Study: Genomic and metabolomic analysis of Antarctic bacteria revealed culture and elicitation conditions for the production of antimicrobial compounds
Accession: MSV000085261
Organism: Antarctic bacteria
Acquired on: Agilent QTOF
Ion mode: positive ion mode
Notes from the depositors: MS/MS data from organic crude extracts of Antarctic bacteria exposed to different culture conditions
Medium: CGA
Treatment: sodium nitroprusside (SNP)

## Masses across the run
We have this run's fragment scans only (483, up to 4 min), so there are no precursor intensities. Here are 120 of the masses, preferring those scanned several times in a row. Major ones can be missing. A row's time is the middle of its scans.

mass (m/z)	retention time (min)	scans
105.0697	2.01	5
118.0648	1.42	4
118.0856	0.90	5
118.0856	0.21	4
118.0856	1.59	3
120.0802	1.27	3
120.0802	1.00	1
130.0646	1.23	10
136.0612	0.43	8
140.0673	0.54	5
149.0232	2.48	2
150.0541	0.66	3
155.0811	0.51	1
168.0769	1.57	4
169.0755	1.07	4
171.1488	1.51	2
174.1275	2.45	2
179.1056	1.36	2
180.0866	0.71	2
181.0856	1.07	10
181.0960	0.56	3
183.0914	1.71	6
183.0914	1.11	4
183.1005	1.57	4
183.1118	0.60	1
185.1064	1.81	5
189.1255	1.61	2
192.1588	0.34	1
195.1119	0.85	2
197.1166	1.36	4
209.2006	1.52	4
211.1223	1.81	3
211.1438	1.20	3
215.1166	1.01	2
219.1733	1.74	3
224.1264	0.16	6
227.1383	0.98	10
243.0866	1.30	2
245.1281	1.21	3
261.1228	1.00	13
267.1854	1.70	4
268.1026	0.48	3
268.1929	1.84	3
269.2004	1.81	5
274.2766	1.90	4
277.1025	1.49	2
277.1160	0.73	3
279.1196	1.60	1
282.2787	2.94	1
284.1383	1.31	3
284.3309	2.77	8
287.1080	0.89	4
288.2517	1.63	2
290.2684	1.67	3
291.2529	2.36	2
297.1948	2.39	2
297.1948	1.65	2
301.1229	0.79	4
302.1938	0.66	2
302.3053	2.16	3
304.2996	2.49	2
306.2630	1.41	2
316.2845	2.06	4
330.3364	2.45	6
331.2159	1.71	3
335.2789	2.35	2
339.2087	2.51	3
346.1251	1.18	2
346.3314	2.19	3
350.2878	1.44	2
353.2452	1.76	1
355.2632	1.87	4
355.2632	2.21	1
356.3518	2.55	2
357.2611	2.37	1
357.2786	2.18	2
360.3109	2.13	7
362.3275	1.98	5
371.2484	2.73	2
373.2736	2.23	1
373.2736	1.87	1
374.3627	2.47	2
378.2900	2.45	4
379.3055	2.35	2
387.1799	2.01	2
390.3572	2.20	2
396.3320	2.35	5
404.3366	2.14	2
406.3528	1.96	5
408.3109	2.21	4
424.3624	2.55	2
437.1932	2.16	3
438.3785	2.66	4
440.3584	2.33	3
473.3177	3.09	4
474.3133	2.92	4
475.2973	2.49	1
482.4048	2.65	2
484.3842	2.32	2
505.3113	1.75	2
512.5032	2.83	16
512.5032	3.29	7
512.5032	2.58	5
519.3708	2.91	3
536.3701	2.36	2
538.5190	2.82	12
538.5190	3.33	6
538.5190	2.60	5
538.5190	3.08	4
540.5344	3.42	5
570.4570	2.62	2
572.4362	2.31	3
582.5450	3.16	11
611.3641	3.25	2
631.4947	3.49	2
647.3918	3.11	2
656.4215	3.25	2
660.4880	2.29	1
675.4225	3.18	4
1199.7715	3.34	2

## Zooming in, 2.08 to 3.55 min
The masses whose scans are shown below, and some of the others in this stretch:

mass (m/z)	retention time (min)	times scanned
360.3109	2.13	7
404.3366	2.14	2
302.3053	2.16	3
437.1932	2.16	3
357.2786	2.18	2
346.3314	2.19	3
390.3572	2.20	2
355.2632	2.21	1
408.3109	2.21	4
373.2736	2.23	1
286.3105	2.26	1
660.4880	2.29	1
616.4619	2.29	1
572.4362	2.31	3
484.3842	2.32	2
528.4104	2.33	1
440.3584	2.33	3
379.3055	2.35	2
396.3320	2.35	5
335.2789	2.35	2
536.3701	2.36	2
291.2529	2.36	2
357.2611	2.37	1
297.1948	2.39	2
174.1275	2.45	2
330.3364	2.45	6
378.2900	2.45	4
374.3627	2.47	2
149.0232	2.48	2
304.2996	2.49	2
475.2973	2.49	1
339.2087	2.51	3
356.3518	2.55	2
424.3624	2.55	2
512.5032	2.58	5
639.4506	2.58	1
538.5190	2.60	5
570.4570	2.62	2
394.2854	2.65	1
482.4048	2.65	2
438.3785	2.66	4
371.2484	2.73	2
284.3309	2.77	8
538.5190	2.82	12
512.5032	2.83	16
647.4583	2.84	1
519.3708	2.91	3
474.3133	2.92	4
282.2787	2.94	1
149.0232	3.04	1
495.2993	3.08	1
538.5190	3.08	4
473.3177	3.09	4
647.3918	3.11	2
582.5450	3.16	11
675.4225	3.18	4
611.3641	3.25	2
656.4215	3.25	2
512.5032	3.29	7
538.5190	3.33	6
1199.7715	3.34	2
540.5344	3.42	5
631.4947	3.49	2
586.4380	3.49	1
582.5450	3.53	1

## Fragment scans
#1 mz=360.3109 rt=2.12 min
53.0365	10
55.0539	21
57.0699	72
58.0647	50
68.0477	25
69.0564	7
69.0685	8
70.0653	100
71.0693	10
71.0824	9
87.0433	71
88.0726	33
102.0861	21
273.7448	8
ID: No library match. Candidate ion formulas, none certain: C20H42NO4+ 0.57. Assuming C20H42NO4+: assigned product ions: 87.0433 C4H7O2+, 69.0685 C5H9+, 57.0699 C4H9+, 55.0539 C4H7+.

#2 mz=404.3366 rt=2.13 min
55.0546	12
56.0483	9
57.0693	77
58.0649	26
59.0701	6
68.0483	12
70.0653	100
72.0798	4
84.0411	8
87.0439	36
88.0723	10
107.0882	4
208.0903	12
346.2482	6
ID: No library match. Candidate ion formulas, none certain: C22H46NO5+ 0.71. Assuming C22H46NO5+: assigned ions: 87.0439 C4H7O2+, 57.0693 C4H9+, 55.0546 C4H7+.

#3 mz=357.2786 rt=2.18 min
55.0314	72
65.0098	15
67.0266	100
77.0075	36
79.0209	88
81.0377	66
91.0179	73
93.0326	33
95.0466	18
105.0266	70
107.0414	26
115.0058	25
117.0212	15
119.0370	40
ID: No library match. No confident formula.

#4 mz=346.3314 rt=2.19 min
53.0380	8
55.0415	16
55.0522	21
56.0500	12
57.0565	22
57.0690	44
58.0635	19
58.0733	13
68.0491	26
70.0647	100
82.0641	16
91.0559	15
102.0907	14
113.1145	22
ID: Ion C20H44NO3+, likely [M+H]+ of C20H43NO3; structure open. This scan alone may not settle the call.
Fragment ions: 102.0907 = C5H12NO+; 82.0641 = C5H8N+; 70.0647 = C4H8N+; 68.0491 = C4H6N+; 58.0635 = C3H8N+; 57.0690 = C4H9+; 56.0500 = C3H6N+; 53.0380 = C4H5+

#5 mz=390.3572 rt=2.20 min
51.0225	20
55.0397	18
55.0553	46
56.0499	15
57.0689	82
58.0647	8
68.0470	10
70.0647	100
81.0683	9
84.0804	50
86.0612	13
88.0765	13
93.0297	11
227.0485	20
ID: Ion formula probably C22H48NO4+.
Possible structures for C22H47NO4 [M+H]+ (probability): CCCCCCCCCCCCCCN(CCOCCO)CCOCCO, p=0.28; something else, p=0.72
Fragment ions: 88.0765 = C4H10NO+; 86.0612 = C4H8NO+; 84.0804 = C5H10N+; 81.0683 = C6H9+; 70.0647 = C4H8N+; 58.0647 = C3H8N+; 57.0689 = C4H9+; 56.0499 = C3H6N+; 55.0553 = C4H7+; 51.0225 = C4H3+

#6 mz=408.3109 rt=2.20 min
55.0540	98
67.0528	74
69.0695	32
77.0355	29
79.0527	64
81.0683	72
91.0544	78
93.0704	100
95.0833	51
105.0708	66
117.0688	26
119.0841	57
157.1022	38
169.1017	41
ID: Ion C24H42NO4+, likely [M+NH4]+ of C24H38O4; structure open.
Fragment ions: 169.1017 = C13H13+; 157.1022 = C12H13+; 119.0841 = C9H11+; 117.0688 = C9H9+; 105.0708 = C8H9+; 93.0704 = C7H9+; 91.0544 = C7H7+; 81.0683 = C6H9+; 79.0527 = C6H7+; 69.0695 = C5H9+; 67.0528 = C5H7+; 55.0540 = C4H7+

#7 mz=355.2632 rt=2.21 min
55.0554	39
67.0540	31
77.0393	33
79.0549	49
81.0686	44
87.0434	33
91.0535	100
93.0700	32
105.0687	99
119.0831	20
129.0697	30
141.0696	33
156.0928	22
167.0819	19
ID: Ion formula probably C24H35O2+. This ion alone may not settle the call.
Fragment ions: 141.0696 = C11H9+; 129.0697 = C10H9+; 105.0687 = C8H9+; 93.0700 = C7H9+; 91.0535 = C7H7+; 87.0434 = C4H7O2+; 81.0686 = C6H9+; 79.0549 = C6H7+; 77.0393 = C6H5+; 67.0540 = C5H7+; 55.0554 = C4H7+

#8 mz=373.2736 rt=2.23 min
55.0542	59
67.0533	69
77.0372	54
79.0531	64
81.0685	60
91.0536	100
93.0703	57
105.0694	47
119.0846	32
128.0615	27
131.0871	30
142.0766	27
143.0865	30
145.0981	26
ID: Appears at about the same time as scan 6, and the two masses fit one molecule, C24H38O4, as [M+NH4]+ there and [M+H-H2O]+ here. So this ion is probably C24H37O3+.
Fragment ions: 143.0865 = C11H11+; 119.0846 = C9H11+; 105.0694 = C8H9+; 93.0703 = C7H9+; 91.0536 = C7H7+; 81.0685 = C6H9+; 79.0531 = C6H7+; 77.0372 = C6H5+; 67.0533 = C5H7+; 55.0542 = C4H7+

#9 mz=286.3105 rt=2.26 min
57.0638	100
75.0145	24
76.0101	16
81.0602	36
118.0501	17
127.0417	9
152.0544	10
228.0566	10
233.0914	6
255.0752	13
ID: Ion formula probably C18H40NO+. This scan alone may not settle the call. Some main peaks are unassigned, so the spectrum may be mixed.

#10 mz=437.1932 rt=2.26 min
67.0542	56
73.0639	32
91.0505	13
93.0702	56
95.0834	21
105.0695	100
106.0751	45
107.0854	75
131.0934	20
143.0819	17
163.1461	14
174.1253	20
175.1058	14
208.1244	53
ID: Ion formula probably C24H30NaO6+. This scan alone may not settle the call.
Possible structures for C24H30O6 [M+Na]+ (probability): Eplerenone, COC(=O)C1CC2=CC(=O)CCC2(C)C23OC2CC2(C)C(CCC24CCC(=O)O4)C13, p=0.24; something else, p=0.76
Fragment ions: 107.0854 = C8H11+; 105.0695 = C8H9+; 93.0702 = C7H9+; 73.0639 = C4H9O+; 67.0542 = C5H7+

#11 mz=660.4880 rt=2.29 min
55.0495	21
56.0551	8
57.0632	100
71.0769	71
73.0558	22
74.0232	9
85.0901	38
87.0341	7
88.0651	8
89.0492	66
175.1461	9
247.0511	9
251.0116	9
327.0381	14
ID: Ion formula C32H70NO12+; adduct and structure open. This scan alone may not settle the call. Some main peaks are unassigned, so the spectrum may be mixed.

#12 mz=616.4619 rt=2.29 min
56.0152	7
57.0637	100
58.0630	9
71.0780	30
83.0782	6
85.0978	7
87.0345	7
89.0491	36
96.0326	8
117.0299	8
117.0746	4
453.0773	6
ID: Ion formula probably C30H66NO11+. This scan alone may not settle the call. Some main peaks are unassigned, so the spectrum may be mixed.

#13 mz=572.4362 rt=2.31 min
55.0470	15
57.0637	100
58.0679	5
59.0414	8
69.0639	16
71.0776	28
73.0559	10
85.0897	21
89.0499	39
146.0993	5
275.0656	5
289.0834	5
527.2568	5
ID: Ion formula C28H62NO10+; adduct and structure open. This scan alone may not settle the call. Some main peaks are unassigned, so the spectrum may be mixed.

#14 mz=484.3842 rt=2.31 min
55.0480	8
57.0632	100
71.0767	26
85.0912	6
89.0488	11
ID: Ion formula probably C24H54NO8+. This scan alone may not settle the call. Some main peaks are unassigned, so the spectrum may be mixed.

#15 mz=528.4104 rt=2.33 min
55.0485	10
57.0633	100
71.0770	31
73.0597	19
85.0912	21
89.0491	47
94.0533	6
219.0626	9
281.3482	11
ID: Ion formula probably C26H58NO9+. This scan alone may not settle the call. Some main peaks are unassigned, so the spectrum may be mixed.

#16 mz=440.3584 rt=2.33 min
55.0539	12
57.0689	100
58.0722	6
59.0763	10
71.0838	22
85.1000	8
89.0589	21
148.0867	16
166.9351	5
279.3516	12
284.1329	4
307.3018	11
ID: Ion C22H50NO7+, likely [M+NH4]+ of C22H46O7; structure open. Likely class: Organooxygen compounds.
Possible structures for C22H46O7 [M+NH4]+ (probability): CCCCCCCCCCOCCOCCOCCOCCOCCOCCO, p=0.50; something else, p=0.50
Fragment ions: 89.0589 = C4H9O2+; 85.1000 = C6H13+; 71.0838 = C5H11+; 57.0689 = C4H9+; 55.0539 = C4H7+

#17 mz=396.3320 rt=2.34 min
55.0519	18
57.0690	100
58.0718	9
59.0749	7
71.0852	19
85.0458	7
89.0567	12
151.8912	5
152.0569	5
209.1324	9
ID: Ion C20H46NO6+, likely [M+NH4]+ of C20H42O6; structure open. This scan alone may not settle the call.
Possible structures for C20H42O6 [M+NH4]+ (probability): 2-[2-[2-[2-(2-decoxyethoxy)ethoxy]ethoxy]ethoxy]ethanol, CCCCCCCCCCOCCOCCOCCOCCOCCO, p=0.27; 2-[2-[12-[2-(2-hydroxyethoxy)ethoxy]dodecoxy]ethoxy]ethanol, OCCOCCOCCCCCCCCCCCCOCCOCCO, p=0.06; something else, p=0.67
Fragment ions: 71.0852 = C5H11+; 57.0690 = C4H9+

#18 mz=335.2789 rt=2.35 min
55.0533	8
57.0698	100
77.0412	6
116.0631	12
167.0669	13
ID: Ion formula probably C18H39O5+.
Fragment ions: 57.0698 = C4H9+; 55.0533 = C4H7+

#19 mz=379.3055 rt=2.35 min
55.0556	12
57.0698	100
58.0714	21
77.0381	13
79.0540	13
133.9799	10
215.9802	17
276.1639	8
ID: Appears at about the same time as scan 17, and together they fit one molecule, C20H42O6, as [M+NH4]+ there and [M+H]+ here. That would make the ion C20H43O6+.
Fragment ions: 79.0540 = C6H7+; 77.0381 = C6H5+; 57.0698 = C4H9+; 55.0556 = C4H7+

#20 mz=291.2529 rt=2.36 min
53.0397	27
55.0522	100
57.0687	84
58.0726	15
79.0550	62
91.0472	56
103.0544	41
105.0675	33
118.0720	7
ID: Ion formula probably C16H35O4+. This scan alone may not settle the call.

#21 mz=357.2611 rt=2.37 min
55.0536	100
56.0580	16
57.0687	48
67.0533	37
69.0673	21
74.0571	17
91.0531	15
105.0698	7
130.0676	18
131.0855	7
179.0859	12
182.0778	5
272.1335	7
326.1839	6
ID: Ion formula probably C20H37O5+.
Fragment ions: 131.0855 = C10H11+; 105.0698 = C8H9+; 91.0531 = C7H7+; 67.0533 = C5H7+; 57.0687 = C4H9+; 55.0536 = C4H7+

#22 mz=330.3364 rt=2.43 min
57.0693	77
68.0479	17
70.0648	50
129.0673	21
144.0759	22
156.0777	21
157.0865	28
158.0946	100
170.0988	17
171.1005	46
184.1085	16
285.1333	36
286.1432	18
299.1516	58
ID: Ion formula probably C20H44NO2+. Some main peaks are unassigned, so the spectrum may be mixed.

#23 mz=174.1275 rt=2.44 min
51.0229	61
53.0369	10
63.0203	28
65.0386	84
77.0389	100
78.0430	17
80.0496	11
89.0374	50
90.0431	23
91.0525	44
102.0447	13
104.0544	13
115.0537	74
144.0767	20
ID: Tentatively 2,2,4-Trimethyl-1,2-dihydroquinoline, CC1=CC(C)(C)Nc2ccccc21 (C12H15N, [M+H]+).
Possible structures for C12H15N [M+H]+ (probability): 2,2,4-Trimethyl-1,2-dihydroquinoline, CC1=CC(C)(C)Nc2ccccc21, p=0.55; something else, p=0.45
Fragment ions: 115.0537 = C9H7+ (C3H9N lost); 91.0525 = C7H7+ (C5H9N lost); 89.0374 = C7H5+ (C5H11N lost); 80.0496 = C5H6N+ (C7H10 lost); 77.0389 = C6H5+ (C6H11N lost); 65.0386 = C5H5+; 53.0369 = C4H5+; 51.0229 = C4H3+

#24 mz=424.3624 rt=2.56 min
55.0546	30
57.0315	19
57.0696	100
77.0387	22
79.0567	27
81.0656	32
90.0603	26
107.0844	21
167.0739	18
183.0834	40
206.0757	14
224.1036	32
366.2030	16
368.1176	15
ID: Ion formula probably C22H50NO6+. This scan alone may not settle the call.

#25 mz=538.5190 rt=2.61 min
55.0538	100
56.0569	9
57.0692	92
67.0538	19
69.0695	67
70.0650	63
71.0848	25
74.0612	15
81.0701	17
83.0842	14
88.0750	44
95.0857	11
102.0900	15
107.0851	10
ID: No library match. Candidate ion formulas, none certain: C34H68NO3+ 0.73. Top candidate: [M+H]+ of C34H67NO3. Assuming C34H68NO3+: assigned product ions: 107.0851 C8H11+, 102.0900 C5H12NO+, 95.0857 C7H11+, 88.0750 C4H10NO+, 83.0842 C6H11+, 81.0701 C6H9+, 74.0612 C3H8NO+, 71.0848 C5H11+, 70.0650 C4H8N+, 69.0695 C5H9+, 67.0538 C5H7+, 57.0692 C4H9+, 55.0538 C4H7+.

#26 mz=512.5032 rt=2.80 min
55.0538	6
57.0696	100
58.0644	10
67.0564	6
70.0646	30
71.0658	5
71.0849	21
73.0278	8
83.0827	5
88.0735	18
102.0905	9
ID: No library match. Candidate ion formulas, none certain: C32H66NO3+ 0.62. Assuming C32H66NO3+: assigned product ions: 102.0905 C5H12NO+, 73.0278 C3H5O2+, 71.0849 C5H11+, 70.0646 C4H8N+, 58.0644 C3H8N+, 57.0696 C4H9+, 55.0538 C4H7+.

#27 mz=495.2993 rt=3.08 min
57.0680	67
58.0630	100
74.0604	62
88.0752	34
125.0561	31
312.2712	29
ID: Ion formula C29H45NaO3P+; adduct and structure open. This ion alone may not settle the call. Some main peaks are unassigned, so the spectrum may be mixed.

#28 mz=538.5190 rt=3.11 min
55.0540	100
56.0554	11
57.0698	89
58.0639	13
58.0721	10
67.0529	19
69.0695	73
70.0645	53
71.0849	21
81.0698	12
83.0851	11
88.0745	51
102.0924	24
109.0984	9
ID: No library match. Candidate ion formulas, none certain: C34H68NO3+ 0.73. Top candidate: [M+H]+ of C34H67NO3. Assuming C34H68NO3+: assigned product ions: 102.0924 C5H12NO+, 88.0745 C4H10NO+, 83.0851 C6H11+, 81.0698 C6H9+, 71.0849 C5H11+, 70.0645 C4H8N+, 69.0695 C5H9+, 67.0529 C5H7+, 58.0639 C3H8N+, 57.0698 C4H9+, 55.0540 C4H7+.

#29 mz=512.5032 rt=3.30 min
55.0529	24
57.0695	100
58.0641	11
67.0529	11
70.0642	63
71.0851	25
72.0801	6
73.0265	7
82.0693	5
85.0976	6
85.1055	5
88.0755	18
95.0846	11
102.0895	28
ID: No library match. Candidate ion formulas, none certain: C32H66NO3+ 0.78. Assuming C32H66NO3+: fragments: 102.0895 C5H12NO+, 95.0846 C7H11+, 88.0755 C4H10NO+, 72.0801 C4H10N+, 71.0851 C5H11+, 70.0642 C4H8N+, 67.0529 C5H7+, 58.0641 C3H8N+, 57.0695 C4H9+, 55.0529 C4H7+.

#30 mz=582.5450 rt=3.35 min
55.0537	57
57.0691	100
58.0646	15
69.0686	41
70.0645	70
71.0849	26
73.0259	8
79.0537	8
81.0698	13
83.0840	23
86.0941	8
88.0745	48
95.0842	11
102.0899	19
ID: Ion formula probably C36H72NO4+.
Fragment ions: 102.0899 = C5H12NO+; 95.0842 = C7H11+; 88.0745 = C4H10NO+; 83.0840 = C6H11+; 81.0698 = C6H9+; 79.0537 = C6H7+; 71.0849 = C5H11+; 70.0645 = C4H8N+; 69.0686 = C5H9+; 58.0646 = C3H8N+; 57.0691 = C4H9+; 55.0537 = C4H7+

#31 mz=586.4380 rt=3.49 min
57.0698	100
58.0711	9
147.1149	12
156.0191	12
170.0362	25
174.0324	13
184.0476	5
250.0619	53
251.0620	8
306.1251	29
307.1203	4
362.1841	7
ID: Ion formula probably C36H61NO3P+. Likely class: Benzene and substituted derivatives.
Fragment ions: 362.1841 = C20H29NO3P+; 147.1149 = C11H15+; 57.0698 = C4H9+

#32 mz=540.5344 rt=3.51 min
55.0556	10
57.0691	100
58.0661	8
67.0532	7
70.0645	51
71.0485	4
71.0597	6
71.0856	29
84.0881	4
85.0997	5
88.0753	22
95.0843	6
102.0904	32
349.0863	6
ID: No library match. Candidate ion formulas, none certain: C34H70NO3+ 0.72. Top candidate: [M+H]+ of C34H69NO3. Assuming C34H70NO3+: peaks explained: 102.0904 C5H12NO+, 95.0843 C7H11+, 88.0753 C4H10NO+, 85.0997 C6H13+, 71.0856 C5H11+, 71.0485 C4H7O+, 70.0645 C4H8N+, 67.0532 C5H7+, 58.0661 C3H8N+, 57.0691 C4H9+, 55.0556 C4H7+.

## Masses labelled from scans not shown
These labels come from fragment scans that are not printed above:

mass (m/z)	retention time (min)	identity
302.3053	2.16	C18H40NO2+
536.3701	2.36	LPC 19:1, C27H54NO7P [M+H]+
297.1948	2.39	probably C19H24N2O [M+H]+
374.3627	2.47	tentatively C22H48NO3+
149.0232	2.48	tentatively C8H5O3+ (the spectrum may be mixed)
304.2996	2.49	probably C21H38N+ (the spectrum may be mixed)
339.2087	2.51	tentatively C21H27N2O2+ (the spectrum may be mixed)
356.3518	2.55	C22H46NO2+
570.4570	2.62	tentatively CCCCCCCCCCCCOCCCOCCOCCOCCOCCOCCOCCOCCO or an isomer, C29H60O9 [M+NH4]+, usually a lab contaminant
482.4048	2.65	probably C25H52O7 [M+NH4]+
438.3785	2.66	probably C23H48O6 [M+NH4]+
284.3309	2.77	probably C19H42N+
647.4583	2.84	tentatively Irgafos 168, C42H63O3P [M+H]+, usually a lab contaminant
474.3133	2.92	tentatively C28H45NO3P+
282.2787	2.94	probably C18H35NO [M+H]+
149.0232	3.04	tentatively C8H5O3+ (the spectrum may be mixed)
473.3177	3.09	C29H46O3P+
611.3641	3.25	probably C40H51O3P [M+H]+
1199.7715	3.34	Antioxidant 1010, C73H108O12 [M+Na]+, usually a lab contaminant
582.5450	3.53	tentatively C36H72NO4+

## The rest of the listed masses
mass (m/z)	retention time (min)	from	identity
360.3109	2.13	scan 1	not assigned
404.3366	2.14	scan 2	not assigned
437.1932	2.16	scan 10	tentatively C24H30NaO6+
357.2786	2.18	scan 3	not assigned
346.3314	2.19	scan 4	probably C20H43NO3 [M+H]+
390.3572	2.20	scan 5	tentatively C22H48NO4+
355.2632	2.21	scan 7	tentatively C24H35O2+
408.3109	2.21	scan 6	probably C24H38O4 [M+NH4]+
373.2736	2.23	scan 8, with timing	probably [M+H-H2O]+ of the molecule that gives 408.3109 (C24H38O4)
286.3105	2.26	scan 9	tentatively C18H40NO+ (the spectrum may be mixed)
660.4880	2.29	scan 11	probably C32H70NO12+ (the spectrum may be mixed), in a PEG-type series, so probably a contaminant
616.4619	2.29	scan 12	tentatively C30H66NO11+ (the spectrum may be mixed), in a PEG-type series, so probably a contaminant
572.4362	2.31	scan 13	probably C28H62NO10+ (the spectrum may be mixed), in a PEG-type series, so probably a contaminant
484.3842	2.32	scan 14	tentatively C24H54NO8+ (the spectrum may be mixed), in a PEG-type series, so probably a contaminant
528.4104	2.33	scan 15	tentatively C26H58NO9+ (the spectrum may be mixed), in a PEG-type series, so probably a contaminant
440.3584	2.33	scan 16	probably C22H46O7 [M+NH4]+, in a PEG-type series, so probably a contaminant
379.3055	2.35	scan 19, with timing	probably [M+H]+ of the molecule that gives 396.3320 (C20H42O6), in a PEG-type series, so probably a contaminant
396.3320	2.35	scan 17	probably C20H42O6 [M+NH4]+, in a PEG-type series, so probably a contaminant
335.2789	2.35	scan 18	tentatively C18H39O5+
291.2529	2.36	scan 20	tentatively C16H35O4+
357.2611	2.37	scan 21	tentatively C20H37O5+
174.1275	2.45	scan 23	tentatively 2,2,4-Trimethyl-1,2-dihydroquinoline, C12H15N [M+H]+, usually a lab contaminant
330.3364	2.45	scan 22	tentatively C20H44NO2+ (the spectrum may be mixed)
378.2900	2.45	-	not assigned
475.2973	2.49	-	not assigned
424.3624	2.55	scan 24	tentatively C22H50NO6+
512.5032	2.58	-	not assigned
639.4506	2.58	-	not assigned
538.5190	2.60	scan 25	not assigned
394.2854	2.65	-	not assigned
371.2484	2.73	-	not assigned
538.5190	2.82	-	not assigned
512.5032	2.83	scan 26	not assigned
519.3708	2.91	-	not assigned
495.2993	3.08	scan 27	probably C29H45NaO3P+ (the spectrum may be mixed)
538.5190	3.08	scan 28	not assigned
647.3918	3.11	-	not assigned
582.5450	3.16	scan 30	tentatively C36H72NO4+
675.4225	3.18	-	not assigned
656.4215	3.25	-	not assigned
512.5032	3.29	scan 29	not assigned
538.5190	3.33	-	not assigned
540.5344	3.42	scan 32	not assigned
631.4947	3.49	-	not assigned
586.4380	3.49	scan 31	tentatively C36H61NO3P+

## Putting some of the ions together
- At 2.21 min, 2 masses probably come from one molecule, C24H38O4: 408.3109 [M+NH4]+ and 373.2736 [M+H-H2O]+.
- At 2.35 min, 2 masses probably come from one molecule, C20H42O6, in a PEG-type series, so probably a contaminant: 396.3320 [M+NH4]+ and 379.3055 [M+H]+.